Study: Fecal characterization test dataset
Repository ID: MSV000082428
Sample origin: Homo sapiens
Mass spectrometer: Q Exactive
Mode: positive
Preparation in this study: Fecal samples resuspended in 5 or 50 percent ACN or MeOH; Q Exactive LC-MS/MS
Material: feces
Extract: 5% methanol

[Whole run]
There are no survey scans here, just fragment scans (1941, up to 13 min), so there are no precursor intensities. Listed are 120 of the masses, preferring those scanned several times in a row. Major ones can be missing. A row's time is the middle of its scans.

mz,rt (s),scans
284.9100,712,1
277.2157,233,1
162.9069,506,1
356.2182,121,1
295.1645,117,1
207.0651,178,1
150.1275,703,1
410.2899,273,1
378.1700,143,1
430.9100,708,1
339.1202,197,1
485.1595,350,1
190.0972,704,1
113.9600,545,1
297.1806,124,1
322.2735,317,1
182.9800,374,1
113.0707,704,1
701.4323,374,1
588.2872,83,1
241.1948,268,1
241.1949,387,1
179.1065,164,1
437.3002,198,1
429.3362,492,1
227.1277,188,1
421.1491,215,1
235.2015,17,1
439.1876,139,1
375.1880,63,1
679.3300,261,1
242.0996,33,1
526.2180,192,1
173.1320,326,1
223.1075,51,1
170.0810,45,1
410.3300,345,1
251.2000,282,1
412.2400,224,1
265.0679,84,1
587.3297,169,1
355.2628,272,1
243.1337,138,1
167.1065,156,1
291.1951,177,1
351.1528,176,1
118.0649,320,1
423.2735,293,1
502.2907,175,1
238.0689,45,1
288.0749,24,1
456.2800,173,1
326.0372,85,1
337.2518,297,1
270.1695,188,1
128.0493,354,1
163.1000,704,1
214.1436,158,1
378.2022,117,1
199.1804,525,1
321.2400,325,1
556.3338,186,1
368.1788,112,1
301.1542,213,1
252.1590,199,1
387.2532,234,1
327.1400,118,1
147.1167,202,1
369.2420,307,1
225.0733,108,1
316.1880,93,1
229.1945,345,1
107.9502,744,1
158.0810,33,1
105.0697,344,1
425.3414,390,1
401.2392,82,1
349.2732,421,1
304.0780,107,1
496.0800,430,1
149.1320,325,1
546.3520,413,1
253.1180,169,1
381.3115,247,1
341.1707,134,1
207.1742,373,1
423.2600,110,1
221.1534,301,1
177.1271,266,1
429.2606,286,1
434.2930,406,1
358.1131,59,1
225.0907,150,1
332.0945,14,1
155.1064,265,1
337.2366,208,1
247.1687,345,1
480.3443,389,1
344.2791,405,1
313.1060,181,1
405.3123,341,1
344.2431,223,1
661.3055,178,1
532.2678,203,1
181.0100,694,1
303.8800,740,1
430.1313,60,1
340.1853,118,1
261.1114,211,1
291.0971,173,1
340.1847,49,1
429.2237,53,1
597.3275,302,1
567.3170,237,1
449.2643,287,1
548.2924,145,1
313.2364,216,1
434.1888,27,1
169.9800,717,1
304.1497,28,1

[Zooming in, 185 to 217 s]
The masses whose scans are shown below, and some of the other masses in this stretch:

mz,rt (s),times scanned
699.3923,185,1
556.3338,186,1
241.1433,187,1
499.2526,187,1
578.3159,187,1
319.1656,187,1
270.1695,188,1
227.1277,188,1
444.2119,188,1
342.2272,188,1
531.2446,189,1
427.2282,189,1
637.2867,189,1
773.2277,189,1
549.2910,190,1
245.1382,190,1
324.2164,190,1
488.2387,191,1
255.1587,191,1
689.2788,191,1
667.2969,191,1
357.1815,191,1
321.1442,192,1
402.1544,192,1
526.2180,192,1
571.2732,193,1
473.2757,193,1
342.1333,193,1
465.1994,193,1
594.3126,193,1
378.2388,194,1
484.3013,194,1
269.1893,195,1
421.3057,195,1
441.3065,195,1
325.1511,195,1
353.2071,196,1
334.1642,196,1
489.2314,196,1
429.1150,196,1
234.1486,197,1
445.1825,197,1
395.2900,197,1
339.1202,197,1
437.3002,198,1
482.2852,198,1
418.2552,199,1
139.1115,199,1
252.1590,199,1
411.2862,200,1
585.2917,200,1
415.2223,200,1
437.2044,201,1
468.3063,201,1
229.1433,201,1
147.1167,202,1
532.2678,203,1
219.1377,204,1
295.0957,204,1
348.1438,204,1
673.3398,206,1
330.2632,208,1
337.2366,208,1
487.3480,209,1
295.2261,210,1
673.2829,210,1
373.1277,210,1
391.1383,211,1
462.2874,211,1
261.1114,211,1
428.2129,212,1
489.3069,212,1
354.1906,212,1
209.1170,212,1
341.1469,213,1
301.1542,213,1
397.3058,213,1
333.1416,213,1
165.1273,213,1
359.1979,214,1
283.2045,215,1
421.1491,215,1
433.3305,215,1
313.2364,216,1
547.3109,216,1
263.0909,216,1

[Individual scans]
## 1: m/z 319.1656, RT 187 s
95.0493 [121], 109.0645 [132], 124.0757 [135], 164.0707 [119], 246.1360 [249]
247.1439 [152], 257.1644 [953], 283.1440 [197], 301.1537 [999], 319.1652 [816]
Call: C17H23N2O4+; most likely C17H22N2O4 as [M+H]+. No structure assigned. A better scan would help confirm this.

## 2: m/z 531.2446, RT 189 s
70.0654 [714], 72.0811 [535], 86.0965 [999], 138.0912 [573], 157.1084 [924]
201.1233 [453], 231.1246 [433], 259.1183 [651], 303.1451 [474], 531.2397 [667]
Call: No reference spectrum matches. Candidate ion formulas, none certain: C26H35N4O8+, score 0.09. By mass alone: 157.1084 C6H13N4O+, 138.0912 C8H12NO+, 86.0965 C5H12N+, 72.0811 C4H10N+, 70.0654 C4H8N+. Often a marker: 86.0965 (leucine or isoleucine immonium), 70.0654 (proline immonium); isomers are possible.

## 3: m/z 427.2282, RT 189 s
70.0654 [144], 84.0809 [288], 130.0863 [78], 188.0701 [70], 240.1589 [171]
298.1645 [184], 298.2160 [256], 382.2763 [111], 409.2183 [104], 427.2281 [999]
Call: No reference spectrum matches. No confident formula. Precursor loses H2O to 409.2183. By mass alone: 130.0863 C6H12NO2+, 84.0809 C5H10N+, 70.0654 C4H8N+. Often a marker: 84.0809 (lysine or pipecolate immonium), 70.0654 (proline immonium); isomers are possible.

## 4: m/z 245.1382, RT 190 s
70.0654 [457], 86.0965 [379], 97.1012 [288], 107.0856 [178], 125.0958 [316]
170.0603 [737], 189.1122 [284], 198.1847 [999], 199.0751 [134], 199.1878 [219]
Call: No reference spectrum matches. No confident formula. By mass alone: 125.0958 C8H13O+, 107.0856 C8H11+, 97.1012 C7H13+, 86.0965 C5H12N+, 70.0654 C4H8N+. Often a marker: 86.0965 (leucine or isoleucine immonium), 70.0654 (proline immonium); isomers are possible.

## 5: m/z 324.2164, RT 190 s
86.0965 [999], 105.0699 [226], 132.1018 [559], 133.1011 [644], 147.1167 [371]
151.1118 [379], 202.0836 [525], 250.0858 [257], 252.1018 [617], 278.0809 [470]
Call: Peaks explained: 133.1011 C10H13+, 132.1018 C6H14NO2+, 86.0965 C5H12N+. Likely JA-L-Ile, CCC=CCC1C(=O)CCC1CC(=O)NC(C(=O)O)C(C)CC or a close isomer (C18H29NO4, [M+H]+). Likely class: Carboxylic acids and derivatives.

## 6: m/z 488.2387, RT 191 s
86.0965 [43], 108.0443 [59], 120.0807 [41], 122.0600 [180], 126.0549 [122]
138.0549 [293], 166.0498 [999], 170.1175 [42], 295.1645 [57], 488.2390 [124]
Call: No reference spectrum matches. Candidate ion formulas, none certain: C25H34N3O7+, score 0.50. By mass alone: 138.0549 C7H8NO2+, 126.0549 C6H8NO2+, 122.0600 C7H8NO+, 108.0443 C6H6NO+.

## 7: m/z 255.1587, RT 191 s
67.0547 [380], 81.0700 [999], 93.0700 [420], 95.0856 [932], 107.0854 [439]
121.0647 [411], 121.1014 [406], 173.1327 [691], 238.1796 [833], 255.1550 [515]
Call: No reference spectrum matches. No confident formula. By mass alone: 121.0647 C8H9O+, 107.0854 C8H11+, 95.0856 C7H11+, 93.0700 C7H9+, 81.0700 C6H9+.

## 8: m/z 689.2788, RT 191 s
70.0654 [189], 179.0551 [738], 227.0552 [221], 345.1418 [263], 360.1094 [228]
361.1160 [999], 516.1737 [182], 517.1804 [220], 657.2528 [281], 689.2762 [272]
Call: Peaks explained: 361.1160 C19H18N2NaO4+, 179.0551 C6H11O6+. Tentative composition C34H42N4NaO10+.
Candidates for C34H42N4O10 [M+Na]+, with the chance of each: COC(=O)C1C(=O)c2c([nH]c(CC3NC(=O)C(C)=C3CCO)c2C)C1c1[nH]c(CC2NC(=O)C(C(O)CO)=C2C)c(C)c1CCC(=O)O (in silico) (0.14) | none of these (0.86)

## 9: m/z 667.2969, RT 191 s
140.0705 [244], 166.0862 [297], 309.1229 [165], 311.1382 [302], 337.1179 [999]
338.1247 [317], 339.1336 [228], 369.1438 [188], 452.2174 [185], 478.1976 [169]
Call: Fragment formulas: 338.1247 C16H20NO7+, 337.1179 C19H17N2O4+, 311.1382 C18H19N2O3+, 166.0862 C9H12NO2+. Tentative composition C34H43N4O10+.

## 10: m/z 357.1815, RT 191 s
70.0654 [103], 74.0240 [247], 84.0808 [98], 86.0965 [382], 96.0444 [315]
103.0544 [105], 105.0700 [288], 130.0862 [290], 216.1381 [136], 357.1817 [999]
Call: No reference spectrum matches. Candidate ion formulas, none certain: C20H25N2O4+, score 0.16. By mass alone: 130.0862 C6H12NO2+, 105.0700 C8H9+, 96.0444 C5H6NO+, 86.0965 C5H12N+, 74.0240 C2H4NO2+. Often a marker: 86.0965 (leucine or isoleucine immonium); isomers are possible.

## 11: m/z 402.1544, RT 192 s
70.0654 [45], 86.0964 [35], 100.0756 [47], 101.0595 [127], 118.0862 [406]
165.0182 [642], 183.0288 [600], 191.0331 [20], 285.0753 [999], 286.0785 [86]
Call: Peaks explained: 285.0753 C16H13O5+, 183.0288 C8H7O5+, 165.0182 C8H5O4+, 101.0595 C5H9O2+. Tentative composition C21H24NO7+.

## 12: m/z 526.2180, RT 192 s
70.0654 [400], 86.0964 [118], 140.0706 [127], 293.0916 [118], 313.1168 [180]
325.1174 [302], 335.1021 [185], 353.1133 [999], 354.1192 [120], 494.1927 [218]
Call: Assigned product ions: 494.1927 C26H28N3O7+, 353.1133 C19H17N2O5+, 325.1174 C18H17N2O4+, 70.0654 C4H8N+. Tentative composition C27H32N3O8+.

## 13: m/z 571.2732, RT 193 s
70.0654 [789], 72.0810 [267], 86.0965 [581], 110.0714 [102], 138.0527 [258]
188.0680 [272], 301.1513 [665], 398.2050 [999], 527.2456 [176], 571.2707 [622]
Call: Tentative composition C27H40N4NaO8+. Another ion of the same compound would help confirm this.

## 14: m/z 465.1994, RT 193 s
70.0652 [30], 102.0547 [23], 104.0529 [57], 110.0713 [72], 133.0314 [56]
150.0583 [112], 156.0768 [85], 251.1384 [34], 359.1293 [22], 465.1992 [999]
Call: Tentative composition C24H30N2NaO6+. Another ion of the same compound would help confirm this.

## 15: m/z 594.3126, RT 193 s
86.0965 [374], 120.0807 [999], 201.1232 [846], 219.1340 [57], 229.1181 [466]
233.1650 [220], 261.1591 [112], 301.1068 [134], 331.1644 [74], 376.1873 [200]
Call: Peaks explained: 229.1181 C10H17N2O4+, 201.1232 C9H17N2O3+, 120.0807 C8H10N+, 86.0965 C5H12N+. Tentatively CC(C)CC(NC(=O)C(NC(=O)C(N)CCC(=O)O)C(C)C)C(=O)NC(Cc1ccccc1)C(=O)NC(CO)C(=O)O or a related isomer (C28H43N5O9, [M+H]+). Likely class: Polypeptides.

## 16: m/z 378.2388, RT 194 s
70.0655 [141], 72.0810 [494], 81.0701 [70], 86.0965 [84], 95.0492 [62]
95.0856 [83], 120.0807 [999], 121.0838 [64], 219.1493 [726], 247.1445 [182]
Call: Assigned ions: 219.1493 C13H19N2O+, 120.0807 C8H10N+, 72.0810 C4H10N+. Tentatively Phe-Leu-Val, CC(C)CC(NC(=O)C(N)Cc1ccccc1)C(=O)NC(C(=O)O)C(C)C or a related isomer (C20H31N3O4, [M+H]+). Likely class: Polypeptides.

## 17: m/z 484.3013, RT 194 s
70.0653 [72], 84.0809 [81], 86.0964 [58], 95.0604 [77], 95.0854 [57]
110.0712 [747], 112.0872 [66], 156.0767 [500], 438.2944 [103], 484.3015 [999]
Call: C24H42N3O7+; most likely C24H41N3O7 as [M+H]+. No structure assigned. Likely class: Carboxylic acids and derivatives. A better scan would help confirm this.

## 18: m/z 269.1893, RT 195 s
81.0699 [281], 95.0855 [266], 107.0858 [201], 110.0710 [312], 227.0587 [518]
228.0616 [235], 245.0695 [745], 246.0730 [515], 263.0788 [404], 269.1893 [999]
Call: Assigned product ions: 107.0858 C8H11+, 95.0855 C7H11+, 81.0699 C6H9+. Tentative composition C19H25O+.

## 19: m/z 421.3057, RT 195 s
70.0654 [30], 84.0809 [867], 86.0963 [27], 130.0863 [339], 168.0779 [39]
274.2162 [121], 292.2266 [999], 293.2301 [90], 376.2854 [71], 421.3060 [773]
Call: Tentative composition C24H41N2O4+.

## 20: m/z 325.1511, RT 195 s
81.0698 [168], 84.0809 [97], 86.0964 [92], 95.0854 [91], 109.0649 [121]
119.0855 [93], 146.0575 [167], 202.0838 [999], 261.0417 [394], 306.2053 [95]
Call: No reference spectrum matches. No confident formula. By mass alone: 119.0855 C9H11+, 109.0649 C7H9O+, 86.0964 C5H12N+, 84.0809 C5H10N+, 81.0698 C6H9+.

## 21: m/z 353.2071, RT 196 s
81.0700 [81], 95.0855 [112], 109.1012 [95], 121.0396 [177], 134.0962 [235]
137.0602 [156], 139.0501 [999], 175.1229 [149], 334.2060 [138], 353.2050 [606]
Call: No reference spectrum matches. Candidate ion formulas, none certain: C18H29N2O5+, score 0.30. By mass alone: 139.0501 C6H7N2O2+, 137.0602 C8H9O2+, 134.0962 C9H12N+, 109.1012 C8H13+, 95.0855 C7H11+.

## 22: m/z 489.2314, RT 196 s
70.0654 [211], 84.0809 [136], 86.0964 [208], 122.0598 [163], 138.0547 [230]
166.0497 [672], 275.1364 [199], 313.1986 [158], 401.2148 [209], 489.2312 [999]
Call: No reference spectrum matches. No confident formula. Precursor loses C6H8O6 to 313.1986. By mass alone: 138.0547 C7H8NO2+, 122.0598 C7H8NO+, 86.0964 C5H12N+, 84.0809 C5H10N+, 70.0654 C4H8N+. Often a marker: 86.0964 (leucine or isoleucine immonium), 84.0809 (lysine or pipecolate immonium), 70.0654 (proline immonium); isomers are possible.

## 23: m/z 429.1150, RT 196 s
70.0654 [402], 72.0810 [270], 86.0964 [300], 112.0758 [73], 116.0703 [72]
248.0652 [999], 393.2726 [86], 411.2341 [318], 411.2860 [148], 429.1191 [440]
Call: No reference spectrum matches. No confident formula. By mass alone: 116.0703 C5H10NO2+, 112.0758 C6H10NO+, 86.0964 C5H12N+, 72.0810 C4H10N+, 70.0654 C4H8N+. Often a marker: 86.0964 (leucine or isoleucine immonium), 70.0654 (proline immonium); isomers are possible.

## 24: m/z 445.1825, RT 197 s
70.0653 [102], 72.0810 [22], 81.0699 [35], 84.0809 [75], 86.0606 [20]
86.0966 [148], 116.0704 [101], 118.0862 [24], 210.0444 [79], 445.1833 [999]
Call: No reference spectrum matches. No confident formula. By mass alone: 116.0704 C5H10NO2+, 86.0966 C5H12N+, 84.0809 C5H10N+, 81.0699 C6H9+, 70.0653 C4H8N+. Often a marker: 86.0966 (leucine or isoleucine immonium), 84.0809 (lysine or pipecolate immonium), 70.0653 (proline immonium); isomers are possible.

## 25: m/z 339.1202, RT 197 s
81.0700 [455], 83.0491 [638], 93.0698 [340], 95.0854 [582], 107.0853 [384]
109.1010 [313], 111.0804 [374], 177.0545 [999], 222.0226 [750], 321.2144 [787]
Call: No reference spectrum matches. No confident formula. By mass alone: 111.0804 C7H11O+, 107.0853 C8H11+, 95.0854 C7H11+, 83.0491 C5H7O+, 81.0700 C6H9+.

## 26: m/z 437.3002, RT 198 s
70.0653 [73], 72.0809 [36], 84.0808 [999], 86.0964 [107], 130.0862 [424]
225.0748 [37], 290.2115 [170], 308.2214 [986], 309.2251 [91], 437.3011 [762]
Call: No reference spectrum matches. Candidate ion formulas, none certain: C24H41N2O5+, score 0.76. Under C24H41N2O5+: peaks explained: 308.2214 C18H30NO3+, 290.2115 C18H28NO2+, 130.0862 C6H12NO2+, 86.0964 C5H12N+, 84.0808 C5H10N+, 70.0653 C4H8N+.

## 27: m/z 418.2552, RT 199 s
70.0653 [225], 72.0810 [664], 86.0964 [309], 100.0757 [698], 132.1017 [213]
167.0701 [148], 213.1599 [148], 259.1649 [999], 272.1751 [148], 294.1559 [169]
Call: Tentative composition C22H37NNaO5+. Another ion of the same compound would help confirm this.

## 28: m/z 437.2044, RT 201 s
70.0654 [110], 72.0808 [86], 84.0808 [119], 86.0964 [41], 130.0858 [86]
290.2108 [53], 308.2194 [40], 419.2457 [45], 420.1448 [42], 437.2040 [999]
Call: C23H30N2NaO5+; most likely C23H30N2O5 as [M+Na]+. No structure assigned. Likely class: Phenols. Another ion of the same compound would help confirm this.

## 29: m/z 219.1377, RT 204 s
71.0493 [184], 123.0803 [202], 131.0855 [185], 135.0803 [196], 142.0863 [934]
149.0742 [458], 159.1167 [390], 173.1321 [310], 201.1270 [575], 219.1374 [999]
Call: Ion formula C14H19O2+; adduct and structure open.

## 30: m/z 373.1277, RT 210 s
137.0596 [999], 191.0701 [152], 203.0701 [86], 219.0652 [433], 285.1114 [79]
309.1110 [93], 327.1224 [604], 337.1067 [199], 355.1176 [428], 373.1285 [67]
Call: Peaks explained: 355.1176 C20H19O6+, 337.1067 C20H17O5+, 327.1224 C19H19O5+, 219.0652 C12H11O4+, 191.0701 C11H11O3+, 137.0596 C8H9O2+. C20H21O7+; most likely C20H20O7 as [M+H]+. No structure assigned.

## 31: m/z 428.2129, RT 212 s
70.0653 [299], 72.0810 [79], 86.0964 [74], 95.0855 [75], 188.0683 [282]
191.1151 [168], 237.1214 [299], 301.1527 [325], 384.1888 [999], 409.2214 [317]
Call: Tentative composition C18H30N5O7+. This spectrum alone may not be enough to confirm it.

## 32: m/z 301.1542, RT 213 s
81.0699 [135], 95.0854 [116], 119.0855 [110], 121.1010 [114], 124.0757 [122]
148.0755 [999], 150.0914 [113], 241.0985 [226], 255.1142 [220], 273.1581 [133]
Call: Fragments: 148.0755 C9H10NO+, 81.0699 C6H9+. Tentative composition C17H21N2O3+.

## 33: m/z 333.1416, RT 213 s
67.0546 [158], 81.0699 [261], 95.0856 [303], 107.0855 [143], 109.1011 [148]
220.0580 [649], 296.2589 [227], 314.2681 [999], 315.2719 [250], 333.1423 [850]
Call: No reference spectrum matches. No confident formula. By mass alone: 109.1011 C8H13+, 107.0855 C8H11+, 95.0856 C7H11+, 81.0699 C6H9+, 67.0546 C5H7+.

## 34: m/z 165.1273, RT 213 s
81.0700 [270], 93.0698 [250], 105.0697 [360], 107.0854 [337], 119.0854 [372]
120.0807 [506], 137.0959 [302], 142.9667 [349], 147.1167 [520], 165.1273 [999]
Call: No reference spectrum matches. No confident formula. Precursor loses H2O to 147.1167, C2H4 to 137.0959, C2H6O to 119.0854. By mass alone: 147.1167 C11H15+, 120.0807 C8H10N+, 119.0854 C9H11+, 107.0854 C8H11+, 105.0697 C8H9+. Often a marker: 120.0807 (phenylalanine immonium); isomers are possible.

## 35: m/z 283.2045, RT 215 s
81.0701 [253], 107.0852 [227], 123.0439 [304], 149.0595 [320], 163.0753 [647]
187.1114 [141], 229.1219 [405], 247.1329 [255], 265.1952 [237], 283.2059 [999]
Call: Tentative composition C20H27O+. Another ion of the same compound would help confirm this.

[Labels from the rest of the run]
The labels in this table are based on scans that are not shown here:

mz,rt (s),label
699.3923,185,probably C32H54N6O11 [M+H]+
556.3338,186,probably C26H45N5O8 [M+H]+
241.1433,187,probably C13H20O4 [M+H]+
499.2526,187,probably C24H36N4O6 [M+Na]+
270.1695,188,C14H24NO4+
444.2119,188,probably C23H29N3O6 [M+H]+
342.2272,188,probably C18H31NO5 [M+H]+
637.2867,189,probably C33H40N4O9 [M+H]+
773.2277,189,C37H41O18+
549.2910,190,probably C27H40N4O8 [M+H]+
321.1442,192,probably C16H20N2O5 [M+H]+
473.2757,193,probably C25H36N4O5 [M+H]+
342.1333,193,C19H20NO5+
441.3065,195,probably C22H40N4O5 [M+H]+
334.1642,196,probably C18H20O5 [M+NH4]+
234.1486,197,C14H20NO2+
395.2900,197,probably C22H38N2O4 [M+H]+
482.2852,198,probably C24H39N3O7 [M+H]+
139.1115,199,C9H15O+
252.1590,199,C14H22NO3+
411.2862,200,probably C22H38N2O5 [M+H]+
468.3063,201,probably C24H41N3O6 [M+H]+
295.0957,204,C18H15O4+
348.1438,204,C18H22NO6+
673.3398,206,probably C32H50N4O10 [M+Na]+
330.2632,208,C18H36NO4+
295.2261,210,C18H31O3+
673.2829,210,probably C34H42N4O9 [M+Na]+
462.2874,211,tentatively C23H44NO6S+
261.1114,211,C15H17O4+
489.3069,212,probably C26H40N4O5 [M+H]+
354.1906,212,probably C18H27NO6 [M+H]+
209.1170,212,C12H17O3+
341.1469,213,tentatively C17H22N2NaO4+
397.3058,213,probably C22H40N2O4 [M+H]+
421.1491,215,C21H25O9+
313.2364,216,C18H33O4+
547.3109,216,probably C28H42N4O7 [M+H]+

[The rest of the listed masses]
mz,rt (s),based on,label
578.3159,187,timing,probably [M+Na]+ of the molecule that gives 556.3338 (C26H45N5O8)
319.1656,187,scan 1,probably C17H22N2O4 [M+H]+
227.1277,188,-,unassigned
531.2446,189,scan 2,unassigned
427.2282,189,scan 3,unassigned
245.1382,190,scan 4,unassigned
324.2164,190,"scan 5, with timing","likely JA-L-Ile or an isomer, C18H29NO4 [M+H]+, though it may just be [M+H-H2O]+ of the molecule that gives 342.2272 (C18H31NO5)"
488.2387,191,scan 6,unassigned
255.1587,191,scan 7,unassigned
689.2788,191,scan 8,tentatively C34H42N4NaO10+
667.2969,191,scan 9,tentatively C34H43N4O10+
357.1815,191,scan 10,unassigned
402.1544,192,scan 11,tentatively C21H24NO7+
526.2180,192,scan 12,tentatively C27H32N3O8+
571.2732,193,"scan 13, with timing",probably [M+Na]+ of the molecule that gives 549.2910 (C27H40N4O8)
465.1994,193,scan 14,tentatively C24H30N2NaO6+
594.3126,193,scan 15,"tentatively CC(C)CC(NC(=O)C(NC(=O)C(N)CCC(=O)O)C(C)C)C(=O)NC(Cc1ccccc1)C(=O)NC(CO)C(=O)O or an isomer, C28H43N5O9 [M+H]+"
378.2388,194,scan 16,"tentatively Phe-Leu-Val or an isomer, C20H31N3O4 [M+H]+"
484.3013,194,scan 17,probably C24H41N3O7 [M+H]+
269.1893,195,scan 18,tentatively C19H25O+
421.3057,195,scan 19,tentatively C24H41N2O4+
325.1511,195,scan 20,unassigned
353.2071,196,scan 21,unassigned
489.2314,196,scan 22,unassigned
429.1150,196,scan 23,unassigned
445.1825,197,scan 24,unassigned
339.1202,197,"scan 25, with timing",probably [M+Na]+ of the molecule that gives 334.1642 (C18H20O5)
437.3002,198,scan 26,unassigned
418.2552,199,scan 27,tentatively C22H37NNaO5+
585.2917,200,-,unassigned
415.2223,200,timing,probably [M+H]+ of the molecule that gives 437.2044 (C23H30N2O5)
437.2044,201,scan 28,probably C23H30N2O5 [M+Na]+
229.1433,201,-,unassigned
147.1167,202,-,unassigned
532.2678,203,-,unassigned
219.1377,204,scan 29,C14H19O2+
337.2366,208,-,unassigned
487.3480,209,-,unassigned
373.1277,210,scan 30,probably C20H20O7 [M+H]+
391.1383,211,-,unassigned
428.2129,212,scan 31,tentatively C18H30N5O7+
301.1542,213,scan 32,tentatively C17H21N2O3+
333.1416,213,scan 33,unassigned
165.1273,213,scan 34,unassigned
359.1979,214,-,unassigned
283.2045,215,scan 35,tentatively C20H27O+
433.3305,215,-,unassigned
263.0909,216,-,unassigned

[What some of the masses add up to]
- At 186 s, 2 masses probably come from one molecule, C26H45N5O8: 556.3338 [M+H]+ and 578.3159 [M+Na]+.
- At 190 s, 2 masses probably come from one molecule, C27H40N4O8: 549.2910 [M+H]+ and 571.2732 [M+Na]+.
- At 196 s, 2 masses probably come from one molecule, C18H20O5: 334.1642 [M+NH4]+ and 339.1202 [M+Na]+.
- At 201 s, 2 masses probably come from one molecule, C23H30N2O5: 437.2044 [M+Na]+ and 415.2223 [M+H]+.